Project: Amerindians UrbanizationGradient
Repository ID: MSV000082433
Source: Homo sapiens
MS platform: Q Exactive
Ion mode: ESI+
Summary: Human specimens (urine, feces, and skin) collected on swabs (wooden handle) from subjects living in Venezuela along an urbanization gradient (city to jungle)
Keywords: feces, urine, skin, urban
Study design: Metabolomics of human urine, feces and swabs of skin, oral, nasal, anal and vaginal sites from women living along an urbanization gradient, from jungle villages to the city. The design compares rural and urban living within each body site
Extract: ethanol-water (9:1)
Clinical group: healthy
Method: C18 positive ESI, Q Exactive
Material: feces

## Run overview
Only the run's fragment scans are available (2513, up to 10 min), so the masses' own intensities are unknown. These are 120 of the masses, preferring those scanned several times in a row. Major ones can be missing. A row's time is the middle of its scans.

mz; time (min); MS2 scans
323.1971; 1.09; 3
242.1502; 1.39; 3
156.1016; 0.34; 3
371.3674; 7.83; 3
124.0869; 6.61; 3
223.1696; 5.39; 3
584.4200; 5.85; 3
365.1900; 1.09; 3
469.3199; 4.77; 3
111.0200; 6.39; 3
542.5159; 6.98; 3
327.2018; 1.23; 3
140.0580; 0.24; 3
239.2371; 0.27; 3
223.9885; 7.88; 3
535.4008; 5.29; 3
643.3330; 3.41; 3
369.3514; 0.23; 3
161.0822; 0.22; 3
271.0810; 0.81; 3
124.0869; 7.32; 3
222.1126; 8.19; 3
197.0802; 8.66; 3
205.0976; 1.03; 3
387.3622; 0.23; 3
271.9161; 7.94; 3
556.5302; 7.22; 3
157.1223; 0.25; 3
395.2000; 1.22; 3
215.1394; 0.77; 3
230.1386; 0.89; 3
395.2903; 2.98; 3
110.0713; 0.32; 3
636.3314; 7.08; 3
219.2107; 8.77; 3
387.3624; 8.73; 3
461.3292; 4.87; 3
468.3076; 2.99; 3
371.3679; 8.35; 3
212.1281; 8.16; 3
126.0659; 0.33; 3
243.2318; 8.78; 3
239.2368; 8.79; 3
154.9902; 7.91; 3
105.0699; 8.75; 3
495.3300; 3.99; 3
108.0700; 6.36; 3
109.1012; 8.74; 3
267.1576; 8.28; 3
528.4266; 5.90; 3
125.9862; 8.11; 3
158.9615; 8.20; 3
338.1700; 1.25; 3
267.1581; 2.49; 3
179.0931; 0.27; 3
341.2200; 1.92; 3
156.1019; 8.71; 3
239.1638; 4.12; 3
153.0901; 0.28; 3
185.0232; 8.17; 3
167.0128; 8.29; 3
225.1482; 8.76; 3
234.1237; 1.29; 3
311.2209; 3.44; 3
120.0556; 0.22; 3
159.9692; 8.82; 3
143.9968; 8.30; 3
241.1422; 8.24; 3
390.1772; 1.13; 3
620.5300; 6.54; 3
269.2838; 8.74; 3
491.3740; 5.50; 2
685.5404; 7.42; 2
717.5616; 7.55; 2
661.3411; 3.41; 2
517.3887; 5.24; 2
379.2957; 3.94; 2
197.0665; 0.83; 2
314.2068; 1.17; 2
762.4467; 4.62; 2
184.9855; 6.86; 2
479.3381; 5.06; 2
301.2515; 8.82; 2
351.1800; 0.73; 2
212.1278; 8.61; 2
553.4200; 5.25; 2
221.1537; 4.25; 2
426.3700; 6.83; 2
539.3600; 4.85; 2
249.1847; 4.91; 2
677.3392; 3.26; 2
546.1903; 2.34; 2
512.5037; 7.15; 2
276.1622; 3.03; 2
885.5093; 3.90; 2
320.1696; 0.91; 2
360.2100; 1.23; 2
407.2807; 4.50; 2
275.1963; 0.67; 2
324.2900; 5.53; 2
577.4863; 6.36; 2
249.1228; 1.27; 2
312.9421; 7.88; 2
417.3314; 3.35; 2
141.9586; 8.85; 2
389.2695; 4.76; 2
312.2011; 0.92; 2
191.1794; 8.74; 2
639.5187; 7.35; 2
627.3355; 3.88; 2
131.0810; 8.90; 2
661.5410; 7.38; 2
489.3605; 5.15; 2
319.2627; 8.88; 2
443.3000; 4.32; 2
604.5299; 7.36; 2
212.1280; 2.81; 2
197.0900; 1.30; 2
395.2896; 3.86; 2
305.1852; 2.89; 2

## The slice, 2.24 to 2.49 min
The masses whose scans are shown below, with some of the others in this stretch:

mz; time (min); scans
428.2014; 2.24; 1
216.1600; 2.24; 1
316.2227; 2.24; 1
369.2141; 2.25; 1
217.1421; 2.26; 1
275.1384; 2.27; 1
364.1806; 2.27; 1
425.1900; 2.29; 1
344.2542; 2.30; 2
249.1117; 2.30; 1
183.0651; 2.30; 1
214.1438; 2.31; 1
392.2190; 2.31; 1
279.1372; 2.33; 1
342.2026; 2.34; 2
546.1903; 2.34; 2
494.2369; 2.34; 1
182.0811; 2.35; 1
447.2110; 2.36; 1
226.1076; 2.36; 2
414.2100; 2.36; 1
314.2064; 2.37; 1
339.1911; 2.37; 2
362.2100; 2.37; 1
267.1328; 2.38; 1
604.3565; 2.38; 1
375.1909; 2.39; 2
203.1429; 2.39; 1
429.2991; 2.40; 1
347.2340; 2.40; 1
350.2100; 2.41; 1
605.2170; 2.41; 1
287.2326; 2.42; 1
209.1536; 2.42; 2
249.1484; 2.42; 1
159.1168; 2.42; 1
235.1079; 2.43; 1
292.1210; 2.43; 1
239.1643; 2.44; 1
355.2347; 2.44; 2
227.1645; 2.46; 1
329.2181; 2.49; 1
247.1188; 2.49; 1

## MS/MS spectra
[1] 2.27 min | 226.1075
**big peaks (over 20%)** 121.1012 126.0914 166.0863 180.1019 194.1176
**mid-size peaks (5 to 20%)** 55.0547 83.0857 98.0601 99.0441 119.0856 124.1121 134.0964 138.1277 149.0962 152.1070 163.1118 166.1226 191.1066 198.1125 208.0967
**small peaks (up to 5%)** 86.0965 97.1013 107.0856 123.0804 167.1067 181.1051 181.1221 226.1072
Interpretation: Likely formula C11H15NO4 ([M+H]+, ion C11H16NO4+).
Peak formulas, by exact mass:
- 55.0547 C4H7+
- 83.0857 C6H11+
- 97.1013 C7H13+
- 98.0601 C5H8NO+
- 99.0441 C5H7O2+
- 119.0856 C9H11+
- 123.0804 C8H11O+
- 124.1121 C8H14N+
- 126.0914 C7H12NO+
- 134.0964 C9H12N+ (C2H4O4 lost)
- 138.1277 C9H16N+ (C2O4 lost)
- 149.0962 C10H13O+ (CH3NO3 lost)
- 152.1070 C9H14NO+ (C2H2O3 lost)
- 166.0863 C9H12NO2+ (C2H4O2 lost)
- 167.1067 C10H15O2+ (CHNO2 lost)
- 180.1019 C10H14NO2+ (CH2O2 lost)
- 198.1125 C10H16NO3+ (CO lost)
- 208.0967 C11H14NO3+ (H2O lost)
- 226.1072 C11H16NO4+ precursor

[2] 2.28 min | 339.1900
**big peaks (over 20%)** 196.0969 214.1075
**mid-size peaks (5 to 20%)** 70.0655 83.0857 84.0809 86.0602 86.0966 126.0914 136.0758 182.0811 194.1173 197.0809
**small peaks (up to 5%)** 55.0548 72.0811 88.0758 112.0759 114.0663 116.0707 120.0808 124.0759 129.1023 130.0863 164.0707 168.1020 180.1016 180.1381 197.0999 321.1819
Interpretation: Tentative formulas, best first: C17H27N2O5+ 0.76. The first would be C17H26N2O5 as [M+H]+. Under C17H27N2O5+: assigned ions: 321.1819 C17H25N2O4+, 214.1075 C10H16NO4+, 197.0809 C10H13O4+, 196.0969 C10H14NO3+, 194.1173 C11H16NO2+, 182.0811 C9H12NO3+, 180.1381 C11H18NO+, 180.1016 C10H14NO2+, 136.0758 C8H10NO+, 130.0863 C6H12NO2+, 126.0914 C7H12NO+, 116.0707 C5H10NO2+, 86.0966 C5H12N+, 86.0602 C4H8NO+, 84.0809 C5H10N+, 83.0857 C6H11+, 70.0655 C4H8N+, 55.0548 C4H7+.

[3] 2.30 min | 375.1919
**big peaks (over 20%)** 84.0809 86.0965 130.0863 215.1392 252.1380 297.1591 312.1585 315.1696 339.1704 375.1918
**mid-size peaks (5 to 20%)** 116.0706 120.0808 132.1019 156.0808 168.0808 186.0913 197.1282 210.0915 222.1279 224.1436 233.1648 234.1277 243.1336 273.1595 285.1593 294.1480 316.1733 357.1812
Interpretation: Likely formula C20H26N2O5 ([M+H]+, ion C20H27N2O5+).
Peak formulas, by exact mass:
- 84.0809 C5H10N+
- 86.0965 C5H12N+
- 116.0706 C5H10NO2+
- 120.0808 C8H10N+
- 130.0863 C6H12NO2+
- 132.1019 C6H14NO2+
- 156.0808 C11H10N+
- 168.0808 C12H10N+
- 186.0913 C12H12NO+
- 197.1282 C10H17N2O2+
- 210.0915 C14H12NO+
- 215.1392 C10H19N2O3+
- 222.1279 C16H16N+
- 224.1436 C16H18N+
- 233.1648 C14H21N2O+
- 234.1277 C17H16N+
- 243.1336 C11H19N2O4+
- 252.1380 C17H18NO+
- 273.1595 C16H21N2O2+
- 285.1593 C17H21N2O2+ (C3H6O3 lost)
- 294.1480 C19H20NO2+
- 297.1591 C18H21N2O2+ (C2H6O3 lost)
- 312.1585 C19H22NO3+ (CH5NO2 lost)
- 315.1696 C18H23N2O3+ (C2H4O2 lost)
- 339.1704 C20H23N2O3+ (2 H2O lost)
- 357.1812 C20H25N2O4+ (H2O lost)
- 375.1918 C20H27N2O5+ precursor

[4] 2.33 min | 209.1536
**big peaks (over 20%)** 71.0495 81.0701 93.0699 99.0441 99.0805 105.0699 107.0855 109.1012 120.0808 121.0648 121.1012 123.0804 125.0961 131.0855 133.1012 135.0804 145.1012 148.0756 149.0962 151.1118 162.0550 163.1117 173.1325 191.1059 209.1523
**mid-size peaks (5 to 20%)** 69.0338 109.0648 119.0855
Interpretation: Neutral losses: 2 H2O to 173.1325, C2H6O to 163.1117. Small ions: 119.0855 C9H11+, 109.1012 C8H13+, 107.0855 C8H11+, 105.0699 C8H9+, 93.0699 C7H9+, 81.0701 C6H9+, 71.0495 C4H7O+, 69.0338 C4H5O+.

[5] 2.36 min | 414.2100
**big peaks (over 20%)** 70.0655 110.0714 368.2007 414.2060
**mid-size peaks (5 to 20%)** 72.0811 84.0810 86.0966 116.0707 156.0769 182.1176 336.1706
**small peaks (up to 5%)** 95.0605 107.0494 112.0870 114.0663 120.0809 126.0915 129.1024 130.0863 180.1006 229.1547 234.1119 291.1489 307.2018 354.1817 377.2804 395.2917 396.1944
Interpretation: Small ions: 120.0809 C8H10N+, 116.0707 C5H10NO2+, 95.0605 C5H7N2+, 86.0966 C5H12N+, 84.0810 C5H10N+, 72.0811 C4H10N+, 70.0655 C4H8N+. Commonly read as 86.0966 (leucine or isoleucine immonium), 84.0810 (lysine or pipecolate immonium), 70.0655 (proline immonium), though other structures fit.

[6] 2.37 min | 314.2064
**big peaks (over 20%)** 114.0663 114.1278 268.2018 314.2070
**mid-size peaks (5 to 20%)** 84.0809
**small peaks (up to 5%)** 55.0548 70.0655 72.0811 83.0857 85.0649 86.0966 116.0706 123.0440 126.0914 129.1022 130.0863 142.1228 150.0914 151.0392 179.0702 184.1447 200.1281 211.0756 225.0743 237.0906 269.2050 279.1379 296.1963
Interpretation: Neutral losses: CH2O2 to 268.2018. Tentative formulas, best first: C15H28N3O4+ 0.86. The first would be C15H27N3O4 as [M+H]+. Under C15H28N3O4+: fragments: 296.1963 C15H26N3O3+, 268.2018 C14H26N3O2+, 200.1281 C10H18NO3+, 184.1447 C9H18N3O+, 151.0392 C8H7O3+, 150.0914 C9H12NO+, 130.0863 C6H12NO2+, 114.1278 C7H16N+, 114.0663 C4H8N3O+, 86.0966 C5H12N+, 85.0649 C5H9O+, 84.0809 C5H10N+, 70.0655 C4H8N+.

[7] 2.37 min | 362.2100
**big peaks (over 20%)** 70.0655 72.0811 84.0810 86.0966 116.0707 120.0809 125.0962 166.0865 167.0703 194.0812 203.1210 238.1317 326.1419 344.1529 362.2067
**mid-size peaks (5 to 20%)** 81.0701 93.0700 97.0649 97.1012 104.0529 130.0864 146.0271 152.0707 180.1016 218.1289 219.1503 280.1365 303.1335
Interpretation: Small ions: 120.0809 C8H10N+, 116.0707 C5H10NO2+, 97.1012 C7H13+, 93.0700 C7H9+, 86.0966 C5H12N+, 84.0810 C5H10N+, 81.0701 C6H9+, 72.0811 C4H10N+, 70.0655 C4H8N+. Commonly read as 120.0809 (phenylalanine immonium), 86.0966 (leucine or isoleucine immonium), 84.0810 (lysine or pipecolate immonium), though other structures fit.

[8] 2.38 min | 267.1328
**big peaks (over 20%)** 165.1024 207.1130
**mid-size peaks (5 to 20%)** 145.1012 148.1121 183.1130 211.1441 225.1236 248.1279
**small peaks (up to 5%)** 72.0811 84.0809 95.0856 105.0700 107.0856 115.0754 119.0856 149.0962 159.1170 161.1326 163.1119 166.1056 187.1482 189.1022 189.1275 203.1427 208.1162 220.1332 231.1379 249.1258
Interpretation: Likely formula C13H18N2O4 ([M+H]+, ion C13H19N2O4+).
Peak formulas, by exact mass:
- 72.0811 C4H10N+
- 145.1012 C11H13+
- 148.1121 C10H14N+
- 165.1024 C9H13N2O+
- 183.1130 C9H15N2O2+ (C4H4O2 lost)
- 207.1130 C11H15N2O2+ (C2H4O2 lost)
- 211.1441 C11H19N2O2+ (C2O2 lost)
- 225.1236 C11H17N2O3+ (C2H2O lost)

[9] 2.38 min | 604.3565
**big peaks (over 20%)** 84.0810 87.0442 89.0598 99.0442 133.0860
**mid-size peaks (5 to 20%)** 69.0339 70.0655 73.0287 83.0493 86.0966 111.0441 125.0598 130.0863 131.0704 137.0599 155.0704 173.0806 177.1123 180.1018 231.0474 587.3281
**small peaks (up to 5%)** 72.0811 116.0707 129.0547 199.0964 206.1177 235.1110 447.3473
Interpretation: The ion is C26H54NO14+.
Peak formulas, by exact mass:
- 69.0339 C4H5O+
- 73.0287 C3H5O2+
- 83.0493 C5H7O+
- 87.0442 C4H7O2+
- 89.0598 C4H9O2+
- 99.0442 C5H7O2+
- 111.0441 C6H7O2+
- 125.0598 C7H9O2+
- 131.0704 C6H11O3+
- 137.0599 C8H9O2+
- 155.0704 C8H11O3+
- 173.0806 C8H13O4+
- 177.1123 C8H17O4+
- 180.1018 C10H14NO2+
- 199.0964 C10H15O4+
- 206.1177 C12H16NO2+
- 235.1110 C17H15O+
- 587.3281 C26H51O14+ (NH3 lost)

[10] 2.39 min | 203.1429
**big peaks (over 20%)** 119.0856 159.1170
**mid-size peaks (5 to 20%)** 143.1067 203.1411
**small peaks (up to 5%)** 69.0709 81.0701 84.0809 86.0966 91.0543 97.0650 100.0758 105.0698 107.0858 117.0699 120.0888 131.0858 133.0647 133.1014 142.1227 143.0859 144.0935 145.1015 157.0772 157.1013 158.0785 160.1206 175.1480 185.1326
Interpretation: The ion is C14H19O+.
Peak formulas, by exact mass:
- 119.0856 C9H11+ (C5H8O lost)
- 159.1170 C12H15+ (C2H4O lost)
- 203.1411 C14H19O+ precursor

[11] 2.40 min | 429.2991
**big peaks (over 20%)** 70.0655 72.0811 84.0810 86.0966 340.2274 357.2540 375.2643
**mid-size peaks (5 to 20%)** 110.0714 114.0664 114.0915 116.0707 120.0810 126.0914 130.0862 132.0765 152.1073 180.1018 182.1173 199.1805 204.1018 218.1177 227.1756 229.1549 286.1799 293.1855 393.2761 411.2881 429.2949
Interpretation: Likely formula C22H40N2O6 ([M+H]+, ion C22H41N2O6+).
Peak formulas, by exact mass:
- 70.0655 C4H8N+
- 72.0811 C4H10N+
- 84.0810 C5H10N+
- 86.0966 C5H12N+
- 114.0915 C6H12NO+
- 116.0707 C5H10NO2+
- 120.0810 C8H10N+
- 126.0914 C7H12NO+
- 130.0862 C6H12NO2+
- 152.1073 C9H14NO+
- 180.1018 C10H14NO2+
- 182.1173 C10H16NO2+
- 199.1805 C11H23N2O+
- 204.1018 C12H14NO2+
- 218.1177 C13H16NO2+
- 227.1756 C12H23N2O2+
- 229.1549 C11H21N2O3+
- 340.2274 C22H30NO2+
- 357.2540 C22H33N2O2+
- 375.2643 C22H35N2O3+ (3 H2O lost)
- 393.2761 C22H37N2O4+ (2 H2O lost)
- 411.2881 C22H39N2O5+ (H2O lost)
- 429.2949 C22H41N2O6+ precursor

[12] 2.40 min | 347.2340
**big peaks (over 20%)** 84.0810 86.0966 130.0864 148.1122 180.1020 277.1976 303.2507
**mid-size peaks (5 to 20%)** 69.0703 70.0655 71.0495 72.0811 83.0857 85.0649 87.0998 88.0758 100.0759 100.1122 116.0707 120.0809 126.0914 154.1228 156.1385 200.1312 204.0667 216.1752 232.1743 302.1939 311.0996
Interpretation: Tentative formulas, best first: C20H31N2O3+ 0.57. The first would be C20H30N2O3 as [M+H]+. Under C20H31N2O3+: fragment formulas: 216.1752 C15H22N+, 204.0667 C11H10NO3+, 180.1020 C10H14NO2+, 156.1385 C9H18NO+, 154.1228 C9H16NO+, 148.1122 C10H14N+, 130.0864 C6H12NO2+, 126.0914 C7H12NO+, 120.0809 C8H10N+, 116.0707 C5H10NO2+, 100.1122 C6H14N+, 100.0759 C5H10NO+, 88.0758 C4H10NO+, 86.0966 C5H12N+, 85.0649 C5H9O+, 84.0810 C5H10N+, 83.0857 C6H11+, 72.0811 C4H10N+, 71.0495 C4H7O+, 70.0655 C4H8N+, 69.0703 C5H9+.

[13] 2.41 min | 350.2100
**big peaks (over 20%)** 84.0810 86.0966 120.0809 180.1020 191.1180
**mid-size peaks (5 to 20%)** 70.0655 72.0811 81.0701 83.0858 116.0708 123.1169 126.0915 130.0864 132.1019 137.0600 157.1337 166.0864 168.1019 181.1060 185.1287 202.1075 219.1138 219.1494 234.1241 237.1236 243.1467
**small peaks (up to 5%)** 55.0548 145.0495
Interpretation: Likely formula C18H27N3O4 ([M+H]+, ion C18H28N3O4+).
Peak formulas, by exact mass:
- 55.0548 C4H7+
- 70.0655 C4H8N+
- 72.0811 C4H10N+
- 81.0701 C6H9+
- 83.0858 C6H11+
- 84.0810 C5H10N+
- 86.0966 C5H12N+
- 116.0708 C5H10NO2+
- 120.0809 C8H10N+
- 123.1169 C9H15+
- 126.0915 C7H12NO+
- 130.0864 C6H12NO2+
- 132.1019 C6H14NO2+
- 137.0600 C8H9O2+
- 145.0495 C6H9O4+
- 157.1337 C8H17N2O+
- 166.0864 C9H12NO2+
- 168.1019 C9H14NO2+
- 180.1020 C10H14NO2+
- 185.1287 C9H17N2O2+
- 191.1180 C11H15N2O+
- 202.1075 C9H16NO4+
- 219.1138 C12H15N2O2+
- 219.1494 C13H19N2O+
- 234.1241 C12H16N3O2+
- 237.1236 C12H17N2O3+
Possible structures for C18H27N3O4 [M+H]+ (probability):
- Ala-Phe-Leu, CC(C)CC(NC(=O)C(Cc1ccccc1)NC(=O)C(C)N)C(=O)O: 0.16
- Ala-Phe-Ile, CCC(C)C(NC(=O)C(Cc1ccccc1)NC(=O)C(C)N)C(=O)O: 0.12
- not listed: 0.72

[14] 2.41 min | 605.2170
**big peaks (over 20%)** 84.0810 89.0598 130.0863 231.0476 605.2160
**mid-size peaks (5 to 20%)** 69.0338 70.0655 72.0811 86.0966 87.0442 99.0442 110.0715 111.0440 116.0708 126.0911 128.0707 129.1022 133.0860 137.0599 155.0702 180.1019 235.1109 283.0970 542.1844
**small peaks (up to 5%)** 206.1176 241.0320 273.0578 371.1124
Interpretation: Small ions: 116.0708 C5H10NO2+, 89.0598 C4H9O2+, 87.0442 C4H7O2+, 86.0966 C5H12N+, 84.0810 C5H10N+, 72.0811 C4H10N+, 70.0655 C4H8N+, 69.0338 C4H5O+. Commonly read as 89.0598 (polyethylene glycol unit), 86.0966 (leucine or isoleucine immonium), 84.0810 (lysine or pipecolate immonium), though other structures fit.

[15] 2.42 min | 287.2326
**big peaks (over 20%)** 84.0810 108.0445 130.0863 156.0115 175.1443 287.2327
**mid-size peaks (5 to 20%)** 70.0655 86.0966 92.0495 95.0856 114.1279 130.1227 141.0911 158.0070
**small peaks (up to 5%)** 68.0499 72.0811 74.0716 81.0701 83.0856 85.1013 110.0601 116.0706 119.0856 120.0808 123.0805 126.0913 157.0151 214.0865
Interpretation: Small ions: 114.1279 C7H16N+, 95.0856 C7H11+, 86.0966 C5H12N+, 85.1013 C6H13+, 84.0810 C5H10N+, 81.0701 C6H9+, 74.0716 C2H8N3+, 70.0655 C4H8N+, 68.0499 C4H6N+. Commonly read as 84.0810 (lysine or pipecolate immonium), though other structures fit.

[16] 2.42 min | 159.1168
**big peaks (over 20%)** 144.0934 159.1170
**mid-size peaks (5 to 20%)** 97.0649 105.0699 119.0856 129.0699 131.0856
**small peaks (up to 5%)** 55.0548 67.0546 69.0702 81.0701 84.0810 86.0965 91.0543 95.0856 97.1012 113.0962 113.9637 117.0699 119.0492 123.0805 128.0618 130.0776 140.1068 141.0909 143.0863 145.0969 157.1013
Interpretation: The ion is C12H15+.
Peak formulas, by exact mass:
- 55.0548 C4H7+
- 67.0546 C5H7+ (C7H8 lost)
- 69.0702 C5H9+ (C7H6 lost)
- 81.0701 C6H9+ (C6H6 lost)
- 91.0543 C7H7+ (C5H8 lost)
- 95.0856 C7H11+ (C5H4 lost)
- 105.0699 C8H9+ (C4H6 lost)
- 117.0699 C9H9+ (C3H6 lost)
- 119.0856 C9H11+ (C3H4 lost)
- 129.0699 C10H9+ (C2H6 lost)
- 131.0856 C10H11+ (C2H4 lost)
- 144.0934 C11H12+•
- 159.1170 C12H15+ precursor

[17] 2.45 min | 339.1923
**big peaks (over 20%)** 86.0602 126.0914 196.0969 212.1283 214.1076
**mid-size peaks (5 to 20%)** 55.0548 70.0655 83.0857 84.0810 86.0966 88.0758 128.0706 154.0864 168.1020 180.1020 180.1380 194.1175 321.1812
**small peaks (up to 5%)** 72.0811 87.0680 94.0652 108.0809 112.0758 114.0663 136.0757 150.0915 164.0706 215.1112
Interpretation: Formula C17H26N2O5 ([M+H]+), rings plus double bonds: 6. No structure assigned.
Peak formulas, by exact mass:
- 55.0548 C4H7+
- 70.0655 C4H8N+
- 72.0811 C4H10N+
- 83.0857 C6H11+
- 84.0810 C5H10N+
- 86.0602 C4H8NO+
- 86.0966 C5H12N+
- 88.0758 C4H10NO+
- 126.0914 C7H12NO+
- 128.0706 C6H10NO2+
- 136.0757 C8H10NO+
- 154.0864 C8H12NO2+
- 164.0706 C9H10NO2+
- 168.1020 C9H14NO2+
- 180.1020 C10H14NO2+
- 180.1380 C11H18NO+
- 194.1175 C11H16NO2+
- 196.0969 C10H14NO3+
- 212.1283 C11H18NO3+
- 214.1076 C10H16NO4+
- 321.1812 C17H25N2O4+ (H2O lost)

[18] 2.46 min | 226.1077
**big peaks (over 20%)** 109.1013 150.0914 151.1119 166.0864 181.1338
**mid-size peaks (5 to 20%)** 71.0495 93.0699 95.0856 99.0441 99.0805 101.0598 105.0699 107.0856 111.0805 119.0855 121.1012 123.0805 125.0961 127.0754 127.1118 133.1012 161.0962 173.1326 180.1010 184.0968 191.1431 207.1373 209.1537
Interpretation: Likely formula C11H15NO4 ([M+H]+, ion C11H16NO4+).
Peak formulas, by exact mass:
- 71.0495 C4H7O+
- 93.0699 C7H9+
- 95.0856 C7H11+
- 99.0441 C5H7O2+
- 99.0805 C6H11O+
- 101.0598 C5H9O2+
- 105.0699 C8H9+
- 107.0856 C8H11+
- 109.1013 C8H13+
- 111.0805 C7H11O+
- 119.0855 C9H11+
- 123.0805 C8H11O+
- 125.0961 C8H13O+
- 127.0754 C7H11O2+ (C4H5NO2 lost)
- 127.1118 C8H15O+ (C3HNO3 lost)
- 150.0914 C9H12NO+ (C2H4O3 lost)
- 151.1119 C10H15O+ (CHNO3 lost)
- 166.0864 C9H12NO2+ (C2H4O2 lost)
- 180.1010 C10H14NO2+ (CH2O2 lost)
- 184.0968 C9H14NO3+ (C2H2O lost)

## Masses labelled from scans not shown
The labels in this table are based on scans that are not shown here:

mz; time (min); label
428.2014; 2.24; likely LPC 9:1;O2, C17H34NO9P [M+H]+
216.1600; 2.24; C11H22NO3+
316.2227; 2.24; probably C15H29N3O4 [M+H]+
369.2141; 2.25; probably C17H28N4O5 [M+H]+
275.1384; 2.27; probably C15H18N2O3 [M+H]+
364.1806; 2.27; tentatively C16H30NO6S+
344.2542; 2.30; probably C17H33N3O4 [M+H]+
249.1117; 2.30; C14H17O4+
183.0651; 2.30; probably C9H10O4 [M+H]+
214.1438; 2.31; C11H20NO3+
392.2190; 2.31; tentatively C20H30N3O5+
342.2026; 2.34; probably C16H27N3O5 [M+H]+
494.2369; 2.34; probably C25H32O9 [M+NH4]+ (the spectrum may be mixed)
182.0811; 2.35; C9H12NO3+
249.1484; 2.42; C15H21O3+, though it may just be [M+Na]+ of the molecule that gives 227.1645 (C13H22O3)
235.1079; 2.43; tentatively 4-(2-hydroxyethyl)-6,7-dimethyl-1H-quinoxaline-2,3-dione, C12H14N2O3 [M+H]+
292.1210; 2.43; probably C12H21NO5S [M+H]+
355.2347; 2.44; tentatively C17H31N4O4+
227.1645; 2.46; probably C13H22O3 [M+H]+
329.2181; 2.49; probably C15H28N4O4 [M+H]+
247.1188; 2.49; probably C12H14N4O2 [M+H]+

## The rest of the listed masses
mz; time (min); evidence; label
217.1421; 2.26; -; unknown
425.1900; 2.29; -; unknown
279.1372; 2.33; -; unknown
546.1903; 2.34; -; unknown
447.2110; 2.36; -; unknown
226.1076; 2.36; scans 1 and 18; probably C11H15NO4 [M+H]+
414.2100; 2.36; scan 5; unknown
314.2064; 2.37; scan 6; unknown
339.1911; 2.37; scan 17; probably C17H26N2O5 [M+H]+
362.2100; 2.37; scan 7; unknown
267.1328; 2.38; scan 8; probably C13H18N2O4 [M+H]+
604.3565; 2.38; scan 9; C26H54NO14+
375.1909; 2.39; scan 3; probably C20H26N2O5 [M+H]+
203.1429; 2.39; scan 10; C14H19O+
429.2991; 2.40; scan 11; probably C22H40N2O6 [M+H]+
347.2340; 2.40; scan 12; unknown
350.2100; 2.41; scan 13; probably C18H27N3O4 [M+H]+
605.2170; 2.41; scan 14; unknown
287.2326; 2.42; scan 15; unknown
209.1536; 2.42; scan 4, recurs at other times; unknown (perhaps background, or a peak's tail)
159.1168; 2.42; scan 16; C12H15+
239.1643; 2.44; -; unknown